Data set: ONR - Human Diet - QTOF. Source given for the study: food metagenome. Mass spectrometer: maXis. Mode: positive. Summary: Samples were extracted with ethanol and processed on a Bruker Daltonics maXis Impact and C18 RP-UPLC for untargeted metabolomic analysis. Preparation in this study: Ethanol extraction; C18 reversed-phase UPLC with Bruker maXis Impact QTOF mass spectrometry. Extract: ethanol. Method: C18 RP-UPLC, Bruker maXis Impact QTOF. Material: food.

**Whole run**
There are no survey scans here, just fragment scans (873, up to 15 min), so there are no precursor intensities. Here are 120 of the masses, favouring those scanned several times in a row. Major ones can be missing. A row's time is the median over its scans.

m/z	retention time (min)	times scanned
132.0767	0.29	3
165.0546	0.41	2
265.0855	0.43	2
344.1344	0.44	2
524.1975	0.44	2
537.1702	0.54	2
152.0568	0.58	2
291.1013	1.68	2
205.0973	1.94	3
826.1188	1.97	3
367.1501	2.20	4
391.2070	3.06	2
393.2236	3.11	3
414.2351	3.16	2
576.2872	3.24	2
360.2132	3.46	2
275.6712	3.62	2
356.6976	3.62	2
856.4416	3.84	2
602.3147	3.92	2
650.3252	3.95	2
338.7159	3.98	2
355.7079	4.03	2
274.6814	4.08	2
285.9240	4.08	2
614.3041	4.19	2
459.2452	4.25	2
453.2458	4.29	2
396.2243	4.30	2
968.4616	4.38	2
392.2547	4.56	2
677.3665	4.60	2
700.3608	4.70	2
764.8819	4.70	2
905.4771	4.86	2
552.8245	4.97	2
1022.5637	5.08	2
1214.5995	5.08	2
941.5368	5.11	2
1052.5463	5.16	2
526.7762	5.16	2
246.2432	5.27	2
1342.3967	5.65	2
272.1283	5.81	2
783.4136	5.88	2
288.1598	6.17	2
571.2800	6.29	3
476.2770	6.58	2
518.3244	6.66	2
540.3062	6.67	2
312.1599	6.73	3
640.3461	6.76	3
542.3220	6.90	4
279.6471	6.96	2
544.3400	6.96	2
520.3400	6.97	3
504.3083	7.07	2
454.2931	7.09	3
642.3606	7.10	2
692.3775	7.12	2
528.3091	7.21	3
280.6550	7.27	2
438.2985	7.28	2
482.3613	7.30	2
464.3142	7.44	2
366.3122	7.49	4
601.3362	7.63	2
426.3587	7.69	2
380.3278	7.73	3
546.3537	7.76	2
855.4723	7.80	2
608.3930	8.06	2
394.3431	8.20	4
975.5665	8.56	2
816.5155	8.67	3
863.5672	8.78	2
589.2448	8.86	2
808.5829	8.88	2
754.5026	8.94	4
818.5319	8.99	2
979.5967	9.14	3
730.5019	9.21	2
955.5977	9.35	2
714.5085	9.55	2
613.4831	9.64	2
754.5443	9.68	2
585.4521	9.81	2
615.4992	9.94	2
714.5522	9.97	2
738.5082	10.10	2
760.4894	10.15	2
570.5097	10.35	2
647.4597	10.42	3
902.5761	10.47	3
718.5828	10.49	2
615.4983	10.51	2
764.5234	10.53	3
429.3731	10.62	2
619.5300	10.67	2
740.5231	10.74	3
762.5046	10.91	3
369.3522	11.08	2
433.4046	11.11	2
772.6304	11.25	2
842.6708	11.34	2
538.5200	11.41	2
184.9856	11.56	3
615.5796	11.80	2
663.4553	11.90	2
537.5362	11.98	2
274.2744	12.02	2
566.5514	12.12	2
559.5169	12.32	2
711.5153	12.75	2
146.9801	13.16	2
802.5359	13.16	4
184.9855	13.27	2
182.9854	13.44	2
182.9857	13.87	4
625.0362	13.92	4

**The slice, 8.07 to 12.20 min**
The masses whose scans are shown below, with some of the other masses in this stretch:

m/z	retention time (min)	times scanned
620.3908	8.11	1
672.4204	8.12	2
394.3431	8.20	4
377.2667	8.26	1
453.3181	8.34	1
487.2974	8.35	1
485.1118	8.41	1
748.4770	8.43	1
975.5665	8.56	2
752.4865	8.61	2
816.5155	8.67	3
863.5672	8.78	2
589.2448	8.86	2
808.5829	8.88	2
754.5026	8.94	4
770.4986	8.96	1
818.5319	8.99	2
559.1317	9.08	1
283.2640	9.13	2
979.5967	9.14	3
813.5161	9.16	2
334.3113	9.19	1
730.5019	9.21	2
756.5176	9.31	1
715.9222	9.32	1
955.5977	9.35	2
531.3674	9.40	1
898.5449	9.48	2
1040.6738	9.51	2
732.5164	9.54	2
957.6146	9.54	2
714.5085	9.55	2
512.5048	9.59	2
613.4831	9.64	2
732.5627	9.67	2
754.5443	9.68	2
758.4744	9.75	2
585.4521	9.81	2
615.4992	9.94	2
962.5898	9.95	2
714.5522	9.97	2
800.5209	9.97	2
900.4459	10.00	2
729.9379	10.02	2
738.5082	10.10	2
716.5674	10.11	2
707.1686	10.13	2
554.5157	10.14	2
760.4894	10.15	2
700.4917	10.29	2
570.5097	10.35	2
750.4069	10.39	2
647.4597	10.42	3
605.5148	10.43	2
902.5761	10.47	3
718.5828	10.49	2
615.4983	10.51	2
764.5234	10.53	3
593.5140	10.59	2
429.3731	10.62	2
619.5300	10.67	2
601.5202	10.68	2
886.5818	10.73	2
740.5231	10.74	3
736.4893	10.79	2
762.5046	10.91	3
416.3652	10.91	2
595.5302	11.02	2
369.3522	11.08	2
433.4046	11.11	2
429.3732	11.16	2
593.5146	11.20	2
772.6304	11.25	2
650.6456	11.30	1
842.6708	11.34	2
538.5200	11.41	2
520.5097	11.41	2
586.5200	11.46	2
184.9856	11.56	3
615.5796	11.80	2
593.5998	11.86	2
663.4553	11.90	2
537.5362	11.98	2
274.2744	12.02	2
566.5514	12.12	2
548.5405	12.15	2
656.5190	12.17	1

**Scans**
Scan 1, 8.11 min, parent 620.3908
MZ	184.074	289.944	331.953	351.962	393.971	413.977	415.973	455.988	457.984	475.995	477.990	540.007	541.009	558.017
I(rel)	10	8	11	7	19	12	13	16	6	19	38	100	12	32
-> Tentative composition C31H59NO9P+. This scan alone may not settle the call. Much of the strong signal is not assigned to this ion.

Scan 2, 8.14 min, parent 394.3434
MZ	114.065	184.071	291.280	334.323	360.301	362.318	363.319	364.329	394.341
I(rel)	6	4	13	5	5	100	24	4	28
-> Mass differences fit CH4O to 362.318. Formula candidates: C23H44N3O2+, score 0.65. Top candidate: [M+H]+ of C23H43N3O2. Under C23H44N3O2+: assigned product ions: 362.318 C22H40N3O+, 360.301 C22H38N3O+, 334.323 C21H40N3+, 291.280 C19H35N2+. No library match.

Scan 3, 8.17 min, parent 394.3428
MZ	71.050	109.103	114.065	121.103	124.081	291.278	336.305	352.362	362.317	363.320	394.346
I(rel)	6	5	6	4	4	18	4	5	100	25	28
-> Mass differences fit CH4O to 362.317. Small ions: 71.050 C4H7O+. Formula candidates: C23H44N3O2+, score 0.25. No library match.

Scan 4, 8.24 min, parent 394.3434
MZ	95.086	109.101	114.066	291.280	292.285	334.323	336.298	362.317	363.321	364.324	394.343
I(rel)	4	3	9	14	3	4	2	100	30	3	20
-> Mass differences fit CH4O to 362.317. Small ions: 114.066 C4H8N3O+. Formula candidates: C23H44N3O2+, score 0.45. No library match.

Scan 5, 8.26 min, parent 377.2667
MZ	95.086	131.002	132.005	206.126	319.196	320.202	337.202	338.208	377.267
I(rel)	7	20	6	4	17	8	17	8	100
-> The ion is C21H38NaO4+. Another ion of the same compound would help confirm this.

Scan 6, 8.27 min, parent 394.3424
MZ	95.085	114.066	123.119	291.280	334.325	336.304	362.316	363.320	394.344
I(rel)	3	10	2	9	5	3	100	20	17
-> Mass differences fit CH4O to 362.316. Small ions: 114.066 C4H8N3O+. Formula candidates: C23H44N3O2+, score 0.22. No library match.

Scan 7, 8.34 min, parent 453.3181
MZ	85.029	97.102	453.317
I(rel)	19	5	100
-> [M+Na]+ of C24H46O6; a weak lead is [2-(2,3-dihydroxypropoxy)-3-hydroxypropyl] octadec-9-enoate, CCCCCCCCC=CCCCCCCCC(=O)OCC(CO)OCC(O)CO or something close to it. (p = 0.50). Class: Glycerolipids. Another ion of the same compound would help confirm this.
Peak assignments: 453.317 = precursor; 97.102 = C7H13+; 85.029 = C4H5O2+

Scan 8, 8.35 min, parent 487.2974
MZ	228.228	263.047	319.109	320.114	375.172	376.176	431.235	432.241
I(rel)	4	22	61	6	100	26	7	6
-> [M+H]+ of C29H43O4P; best candidate, uncertain: CC(C)(C)c1cc2c(c(C(C)(C)C)c1)OP(=O)(O)Oc1c(cc(C(C)(C)C)cc1C(C)(C)C)C2. (p = 0.53). Class: Organic phosphoric acids and derivatives.
Candidates for C29H43O4P [M+H]+, with the chance of each: 0.53 CC(C)(C)c1cc2c(c(C(C)(C)C)c1)OP(=O)(O)Oc1c(cc(C(C)(C)C)cc1C(C)(C)C)C2; 0.04 CC(C)(C)c1ccc2c(C(C)(C)C)c1Cc1c(C(C)(C)C)ccc(c1C(C)(C)C)OP(=O)(O)O2; 0.04 COP1(=O)Oc2c(cc(C(C)(C)C)cc2C(C)(C)C)-c2cc(C(C)(C)C)cc(C(C)(C)C)c2O1; 0.04 CC(C)(C)c1cc2c(c(C(C)(C)C)c1)Cc1c(cc(C(C)(C)C)cc1C(C)(C)C)OP(=O)(O)O2; 0.35 something else
Peak assignments: 431.235 = C25H36O4P+ (loss of C4H8); 375.172 = C21H28O4P+ (loss of C8H16); 319.109 = C17H20O4P+ (loss of C12H24); 263.047 = C13H12O4P+

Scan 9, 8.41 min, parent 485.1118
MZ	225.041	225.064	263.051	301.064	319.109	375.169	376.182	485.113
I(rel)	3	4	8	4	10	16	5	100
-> Tentative composition C23H21F3N2NaO3S+. Another ion of the same compound would help confirm this.

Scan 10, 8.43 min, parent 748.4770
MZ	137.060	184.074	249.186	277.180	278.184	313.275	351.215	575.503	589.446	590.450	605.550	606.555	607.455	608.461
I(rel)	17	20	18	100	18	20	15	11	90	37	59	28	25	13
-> Tentative composition C38H71NO11P+. (p = 0.59).
Peak assignments: 607.455 = C36H63O7+ (loss of C2H8NO4P); 589.446 = C36H61O6+; 575.503 = C37H67O4+ (loss of CH4NO7P); 313.275 = C19H37O3+; 277.180 = C17H25O3+; 249.186 = C16H25O2+; 184.074 = C5H15NO4P+; 137.060 = C8H9O2+

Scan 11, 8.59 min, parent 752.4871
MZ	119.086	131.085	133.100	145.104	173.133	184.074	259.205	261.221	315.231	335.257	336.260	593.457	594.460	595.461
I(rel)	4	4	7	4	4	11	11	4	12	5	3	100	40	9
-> Tentative composition C41H71NO9P+. (p = 0.74).
Peak assignments: 593.457 = C39H61O4+; 335.257 = C21H35O3+; 259.205 = C18H27O+; 184.074 = C5H15NO4P+; 173.133 = C13H17+; 131.085 = C10H11+

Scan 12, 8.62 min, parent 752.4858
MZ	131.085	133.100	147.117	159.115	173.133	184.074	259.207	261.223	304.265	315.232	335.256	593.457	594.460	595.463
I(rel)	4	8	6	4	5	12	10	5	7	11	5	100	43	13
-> Tentative composition C41H71NO9P+. (p = 0.74).
Peak assignments: 315.232 = C21H31O2+; 184.074 = C5H15NO4P+; 173.133 = C13H17+; 147.117 = C11H15+; 131.085 = C10H11+

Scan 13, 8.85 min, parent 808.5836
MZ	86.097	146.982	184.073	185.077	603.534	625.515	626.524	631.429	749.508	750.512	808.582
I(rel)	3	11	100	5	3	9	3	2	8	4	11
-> Tentative composition C44H84NNaO8P+. (p = 0.88). Class: Glycerophospholipids. Another ion of the same compound would help confirm this.
Peak assignments: 808.582 = precursor; 749.508 = C41H75NaO8P+ (loss of C3H9N); 146.982 = C2H5NaO4P+

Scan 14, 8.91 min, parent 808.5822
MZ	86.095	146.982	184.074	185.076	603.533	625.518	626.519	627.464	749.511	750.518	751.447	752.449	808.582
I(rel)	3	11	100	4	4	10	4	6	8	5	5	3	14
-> Tentative composition C44H84NNaO8P+. Another ion of the same compound would help confirm this. (p = 0.67).
Peak assignments: 808.582 = precursor; 749.511 = C41H75NaO8P+ (loss of C3H9N); 603.533 = C37H72NaO4+; 146.982 = C2H5NaO4P+

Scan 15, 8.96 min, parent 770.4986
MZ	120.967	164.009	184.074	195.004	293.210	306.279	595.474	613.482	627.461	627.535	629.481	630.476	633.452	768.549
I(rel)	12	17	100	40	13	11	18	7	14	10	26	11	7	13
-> Tentative composition C41H73NO10P+. (p = 0.59). Class: Glycerophospholipids.
Peak assignments: 630.476 = C39H67O4P+•; 595.474 = C39H63O4+; 306.279 = C20H36NO+; 184.074 = C5H15NO4P+

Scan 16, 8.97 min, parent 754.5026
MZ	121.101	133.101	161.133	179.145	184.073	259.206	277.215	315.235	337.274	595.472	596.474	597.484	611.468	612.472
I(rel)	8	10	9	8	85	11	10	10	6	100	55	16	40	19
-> Probably PS O-35:5, C41H72NO9P, as [M+H]+. This scan alone may not settle the call. (p = 0.71).
Peak assignments: 611.468 = C39H63O5+; 595.472 = C39H63O4+; 337.274 = C21H37O3+; 259.206 = C18H27O+; 184.073 = C5H15NO4P+; 161.133 = C12H17+; 133.101 = C10H13+; 121.101 = C9H13+

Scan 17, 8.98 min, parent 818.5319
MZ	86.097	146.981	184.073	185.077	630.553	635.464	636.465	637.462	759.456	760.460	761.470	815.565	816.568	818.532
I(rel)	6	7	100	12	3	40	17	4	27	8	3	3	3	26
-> Tentative composition C44H78NNaO9P+. (p = 0.83).
Peak assignments: 818.532 = precursor; 759.456 = C41H69NaO9P+ (loss of C3H9N); 86.097 = C5H12N+

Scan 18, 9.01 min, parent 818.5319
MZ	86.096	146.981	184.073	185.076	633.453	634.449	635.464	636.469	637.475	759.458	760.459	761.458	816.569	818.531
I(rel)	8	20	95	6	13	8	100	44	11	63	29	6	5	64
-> Tentative composition C44H78NNaO9P+. (p = 0.83).
Peak assignments: 818.531 = precursor; 759.458 = C41H69NaO9P+ (loss of C3H9N); 633.453 = C41H61O5+; 146.981 = C3HNO6+•; 86.096 = C5H12N+

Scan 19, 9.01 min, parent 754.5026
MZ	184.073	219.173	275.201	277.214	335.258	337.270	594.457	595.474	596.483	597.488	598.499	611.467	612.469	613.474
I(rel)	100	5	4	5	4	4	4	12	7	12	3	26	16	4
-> Probably PS O-35:5, C41H72NO9P, as [M+H]+. (p = 0.76).
Peak assignments: 612.469 = C39H65O3P+•; 597.488 = C39H65O4+ (loss of C2H8NO5P); 595.474 = C39H63O4+; 335.258 = C21H35O3+; 275.201 = C18H27O2+; 219.173 = C15H23O+; 184.073 = C5H15NO4P+

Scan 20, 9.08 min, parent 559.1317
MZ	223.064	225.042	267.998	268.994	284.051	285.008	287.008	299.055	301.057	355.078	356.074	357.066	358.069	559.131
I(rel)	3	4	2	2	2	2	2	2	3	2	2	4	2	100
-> Likely siloxane background ion. This scan alone may not settle the call. (p = 0.93)

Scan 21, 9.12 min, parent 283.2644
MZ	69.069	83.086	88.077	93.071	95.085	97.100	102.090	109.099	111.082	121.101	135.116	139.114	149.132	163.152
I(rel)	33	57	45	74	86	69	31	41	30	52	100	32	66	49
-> Ion C18H35O2+, likely [M+H]+ of C18H34O2; structure open. This scan alone may not settle the call. (p = 0.76).
Peak assignments: 149.132 = C11H17+; 135.116 = C10H15+; 121.101 = C9H13+; 97.100 = C7H13+ (loss of C11H22O2); 95.085 = C7H11+ (loss of C11H24O2); 93.071 = C7H9+; 83.086 = C6H11+; 69.069 = C5H9+

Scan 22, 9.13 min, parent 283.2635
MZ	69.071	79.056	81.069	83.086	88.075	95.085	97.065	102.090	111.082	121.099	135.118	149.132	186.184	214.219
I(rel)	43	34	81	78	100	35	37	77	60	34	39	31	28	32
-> Ion C18H35O2+, likely [M+H]+ of C18H34O2; structure open. Much of the strong signal is not assigned to this ion.

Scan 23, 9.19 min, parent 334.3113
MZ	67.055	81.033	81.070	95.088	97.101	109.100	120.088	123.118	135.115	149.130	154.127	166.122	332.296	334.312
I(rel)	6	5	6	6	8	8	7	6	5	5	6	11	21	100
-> The ion is C22H40NO+.

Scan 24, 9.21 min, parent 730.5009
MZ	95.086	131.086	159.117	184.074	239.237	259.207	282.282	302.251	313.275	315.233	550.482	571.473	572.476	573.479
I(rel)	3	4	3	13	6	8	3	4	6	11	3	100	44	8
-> Tentative composition C39H73NO9P+. (p = 0.65).
Peak assignments: 571.473 = C37H63O4+; 315.233 = C21H31O2+; 313.275 = C19H37O3+; 239.237 = C16H31O+; 184.074 = C5H15NO4P+

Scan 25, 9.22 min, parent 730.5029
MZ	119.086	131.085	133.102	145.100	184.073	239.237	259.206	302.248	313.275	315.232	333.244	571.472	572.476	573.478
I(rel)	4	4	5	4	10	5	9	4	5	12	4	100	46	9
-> Tentative composition C39H73NO9P+. (p = 0.65).
Peak assignments: 571.472 = C37H63O4+; 315.232 = C21H31O2+; 259.206 = C18H27O+; 239.237 = C16H31O+; 184.073 = C5H15NO4P+; 133.102 = C10H13+; 131.085 = C10H11+; 119.086 = C9H11+

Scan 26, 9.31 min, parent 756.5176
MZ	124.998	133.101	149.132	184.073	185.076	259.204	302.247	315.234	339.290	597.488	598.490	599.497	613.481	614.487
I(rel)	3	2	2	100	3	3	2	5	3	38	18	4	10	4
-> Tentative composition C41H75NO9P+. (p = 0.65).
Peak assignments: 597.488 = C39H65O4+; 184.073 = C5H15NO4P+

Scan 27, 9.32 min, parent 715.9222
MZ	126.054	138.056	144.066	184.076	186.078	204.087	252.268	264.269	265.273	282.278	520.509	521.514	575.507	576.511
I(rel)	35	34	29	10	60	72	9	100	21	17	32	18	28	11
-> Small ions: 144.066 C6H10NO3+. No formula scored well. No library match.

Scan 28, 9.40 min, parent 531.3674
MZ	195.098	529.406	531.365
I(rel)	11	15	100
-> Tentative composition C30H52NaO6+. This scan alone may not settle the call.

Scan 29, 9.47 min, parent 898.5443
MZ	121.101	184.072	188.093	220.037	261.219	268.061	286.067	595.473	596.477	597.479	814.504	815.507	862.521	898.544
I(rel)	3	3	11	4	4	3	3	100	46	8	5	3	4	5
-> Probably PI 38:7, C47H77O13P, as [M+NH4]+. (p = 0.81).
Peak assignments: 898.544 = precursor; 862.521 = C47H77NO11P+ (loss of 2 H2O); 814.504 = C46H73NO9P+; 595.473 = C39H63O4+

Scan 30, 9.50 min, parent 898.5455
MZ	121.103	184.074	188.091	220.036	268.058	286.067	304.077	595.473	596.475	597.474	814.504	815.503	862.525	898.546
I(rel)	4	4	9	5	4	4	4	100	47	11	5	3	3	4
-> Tentative composition C47H81NO13P+. (p = 0.81).
Peak assignments: 898.546 = precursor; 814.504 = C46H73NO9P+; 597.474 = C35H65O7+; 595.473 = C39H63O4+; 268.058 = C8H15NO7P+; 220.036 = C7H11NO5P+; 188.091 = C8H14NO4+

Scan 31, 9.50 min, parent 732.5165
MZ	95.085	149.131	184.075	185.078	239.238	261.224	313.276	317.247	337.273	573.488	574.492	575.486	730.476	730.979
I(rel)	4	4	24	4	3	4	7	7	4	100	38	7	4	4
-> Tentative composition C39H75NO9P+. (p = 0.61).
Peak assignments: 573.488 = C37H65O4+; 317.247 = C21H33O2+

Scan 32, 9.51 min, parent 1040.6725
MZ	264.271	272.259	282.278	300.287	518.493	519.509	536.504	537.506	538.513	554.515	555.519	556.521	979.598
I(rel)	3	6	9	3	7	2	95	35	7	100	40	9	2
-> Tentative composition C52H98NO19+. Much of the strong signal is not assigned to this ion.

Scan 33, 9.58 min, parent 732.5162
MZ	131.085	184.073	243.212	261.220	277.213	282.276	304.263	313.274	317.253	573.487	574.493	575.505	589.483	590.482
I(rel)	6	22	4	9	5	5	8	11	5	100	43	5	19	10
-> Tentative composition C39H75NO9P+. (p = 0.61).
Peak assignments: 590.482 = C37H67O3P+•; 589.483 = C37H65O5+; 575.505 = C37H67O4+ (loss of C2H8NO5P); 573.487 = C37H65O4+; 313.274 = C19H37O3+; 304.263 = C20H34NO+; 261.220 = C18H29O+; 243.212 = C18H27+; 184.073 = C5H15NO4P+; 131.085 = C10H11+

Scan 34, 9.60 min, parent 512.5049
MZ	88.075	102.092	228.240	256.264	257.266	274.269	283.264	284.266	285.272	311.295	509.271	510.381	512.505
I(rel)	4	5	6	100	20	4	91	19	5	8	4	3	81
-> The ion is C32H66NO3+.

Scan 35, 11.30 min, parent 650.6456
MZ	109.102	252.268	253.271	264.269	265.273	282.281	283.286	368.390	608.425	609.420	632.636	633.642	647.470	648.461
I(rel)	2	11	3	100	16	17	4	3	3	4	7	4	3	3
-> Tentatively the lipid Cer 42:1;O2 (C42H83NO3, [M+H]+). (p = 0.58).
Peak assignments: 632.636 = C42H82NO2+ (loss of H2O); 264.269 = C18H34N+

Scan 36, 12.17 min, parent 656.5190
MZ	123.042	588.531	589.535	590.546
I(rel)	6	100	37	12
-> Likely inorganic or metal-containing ion. (p = 0.80)

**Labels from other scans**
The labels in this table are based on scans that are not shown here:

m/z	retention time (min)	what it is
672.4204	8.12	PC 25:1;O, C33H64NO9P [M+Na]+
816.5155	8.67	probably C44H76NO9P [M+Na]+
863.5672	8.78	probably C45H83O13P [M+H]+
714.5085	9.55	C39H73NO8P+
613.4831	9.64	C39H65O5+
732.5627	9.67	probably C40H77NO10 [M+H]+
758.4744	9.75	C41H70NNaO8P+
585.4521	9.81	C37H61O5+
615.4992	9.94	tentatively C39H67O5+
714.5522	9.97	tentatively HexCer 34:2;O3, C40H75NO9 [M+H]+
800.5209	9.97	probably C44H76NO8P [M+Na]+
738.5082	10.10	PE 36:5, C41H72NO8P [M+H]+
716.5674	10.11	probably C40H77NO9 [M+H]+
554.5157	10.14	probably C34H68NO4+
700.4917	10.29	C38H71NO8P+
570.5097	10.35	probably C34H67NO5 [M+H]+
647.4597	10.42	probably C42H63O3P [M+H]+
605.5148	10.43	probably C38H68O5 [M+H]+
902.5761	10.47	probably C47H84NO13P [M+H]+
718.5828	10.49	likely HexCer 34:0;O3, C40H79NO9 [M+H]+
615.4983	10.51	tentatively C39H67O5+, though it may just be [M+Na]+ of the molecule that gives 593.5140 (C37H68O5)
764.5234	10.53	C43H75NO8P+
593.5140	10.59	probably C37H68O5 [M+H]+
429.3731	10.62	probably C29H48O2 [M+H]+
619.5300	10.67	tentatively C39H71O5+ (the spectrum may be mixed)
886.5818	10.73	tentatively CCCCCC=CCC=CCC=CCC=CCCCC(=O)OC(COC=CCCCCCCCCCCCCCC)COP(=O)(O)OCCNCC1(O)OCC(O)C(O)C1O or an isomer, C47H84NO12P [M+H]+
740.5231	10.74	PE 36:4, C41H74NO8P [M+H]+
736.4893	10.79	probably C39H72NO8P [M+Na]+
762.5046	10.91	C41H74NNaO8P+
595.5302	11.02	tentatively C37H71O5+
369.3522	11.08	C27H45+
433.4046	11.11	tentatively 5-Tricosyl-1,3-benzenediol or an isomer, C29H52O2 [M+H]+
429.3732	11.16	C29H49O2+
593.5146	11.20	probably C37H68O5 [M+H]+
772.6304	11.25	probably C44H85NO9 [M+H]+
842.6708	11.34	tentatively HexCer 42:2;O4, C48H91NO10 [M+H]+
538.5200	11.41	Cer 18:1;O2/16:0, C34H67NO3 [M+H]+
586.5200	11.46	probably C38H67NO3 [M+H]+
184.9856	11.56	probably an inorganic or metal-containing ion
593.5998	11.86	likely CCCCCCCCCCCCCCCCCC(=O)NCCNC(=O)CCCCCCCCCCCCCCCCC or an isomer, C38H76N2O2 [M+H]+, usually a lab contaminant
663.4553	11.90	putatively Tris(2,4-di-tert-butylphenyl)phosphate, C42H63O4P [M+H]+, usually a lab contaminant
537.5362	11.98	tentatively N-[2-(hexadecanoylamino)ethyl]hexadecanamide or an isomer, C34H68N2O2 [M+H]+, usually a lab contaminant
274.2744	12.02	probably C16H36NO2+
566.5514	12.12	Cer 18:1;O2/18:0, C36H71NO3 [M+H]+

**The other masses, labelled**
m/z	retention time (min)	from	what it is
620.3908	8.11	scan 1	tentatively C31H59NO9P+ (the spectrum may be mixed)
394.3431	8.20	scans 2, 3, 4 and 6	no label
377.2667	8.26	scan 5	probably C21H38NaO4+
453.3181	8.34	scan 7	tentatively [2-(2,3-dihydroxypropoxy)-3-hydroxypropyl] octadec-9-enoate or an isomer, C24H46O6 [M+Na]+
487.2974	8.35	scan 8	tentatively CC(C)(C)c1cc2c(c(C(C)(C)C)c1)OP(=O)(O)Oc1c(cc(C(C)(C)C)cc1C(C)(C)C)C2, C29H43O4P [M+H]+, usually a lab contaminant
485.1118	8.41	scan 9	tentatively C23H21F3N2NaO3S+
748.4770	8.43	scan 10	tentatively C38H71NO11P+
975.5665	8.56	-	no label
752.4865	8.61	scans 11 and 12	tentatively C41H71NO9P+
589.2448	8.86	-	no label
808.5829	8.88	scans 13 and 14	tentatively C44H84NNaO8P+
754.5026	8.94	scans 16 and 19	likely PS O-35:5, C41H72NO9P [M+H]+
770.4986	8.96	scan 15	tentatively C41H73NO10P+
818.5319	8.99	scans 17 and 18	tentatively C44H78NNaO9P+
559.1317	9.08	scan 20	probably a siloxane background ion
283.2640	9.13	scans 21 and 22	probably C18H34O2 [M+H]+
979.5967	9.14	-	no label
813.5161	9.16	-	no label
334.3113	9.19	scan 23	probably C22H40NO+
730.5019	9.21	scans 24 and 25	tentatively C39H73NO9P+
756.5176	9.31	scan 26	tentatively C41H75NO9P+
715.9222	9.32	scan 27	no label
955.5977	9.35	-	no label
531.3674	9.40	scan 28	tentatively C30H52NaO6+
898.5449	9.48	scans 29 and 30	likely PI 38:7, C47H77O13P [M+NH4]+
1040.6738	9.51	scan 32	tentatively C52H98NO19+ (the spectrum may be mixed)
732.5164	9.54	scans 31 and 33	tentatively C39H75NO9P+
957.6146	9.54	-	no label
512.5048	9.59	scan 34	probably C32H66NO3+
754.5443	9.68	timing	probably [M+Na]+ of the molecule that gives 732.5627 (C40H77NO10)
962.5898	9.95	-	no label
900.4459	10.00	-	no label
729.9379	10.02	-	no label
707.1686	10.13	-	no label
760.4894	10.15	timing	probably [M+Na]+ of the molecule that gives 738.5082 (PE 36:5)
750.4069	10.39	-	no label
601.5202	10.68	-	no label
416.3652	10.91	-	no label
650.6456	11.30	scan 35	tentatively Cer 42:1;O2, C42H83NO3 [M+H]+
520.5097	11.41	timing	probably [M+H-H2O]+ of the molecule that gives 538.5200 (Cer 18:1;O2/16:0)
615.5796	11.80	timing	probably [M+Na]+ of the molecule that gives 593.5998 (C38H76N2O2), usually a lab contaminant
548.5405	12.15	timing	probably [M+H-H2O]+ of the molecule that gives 566.5514 (Cer 18:1;O2/18:0)
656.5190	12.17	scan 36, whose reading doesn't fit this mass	no label

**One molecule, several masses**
- At 9.67 min, 2 masses probably come from one molecule, C40H77NO10: 732.5627 [M+H]+ and 754.5443 [M+Na]+.
- At 10.10 min, 2 masses probably come from one molecule, PE 36:5 (C41H72NO8P): 738.5082 [M+H]+ and 760.4894 [M+Na]+.
- At 11.41 min, 2 masses probably come from one molecule, Cer 18:1;O2/16:0 (C34H67NO3): 538.5200 [M+H]+ and 520.5097 [M+H-H2O]+.
- At 11.86 min, 2 masses probably come from one molecule, likely CCCCCCCCCCCCCCCCCC(=O)NCCNC(=O)CCCCCCCCCCCCCCCCC or an isomer (C38H76N2O2), usually a lab contaminant: 593.5998 [M+H]+ and 615.5796 [M+Na]+.
- At 12.12 min, 2 masses probably come from one molecule, Cer 18:1;O2/18:0 (C36H71NO3): 566.5514 [M+H]+ and 548.5405 [M+H-H2O]+.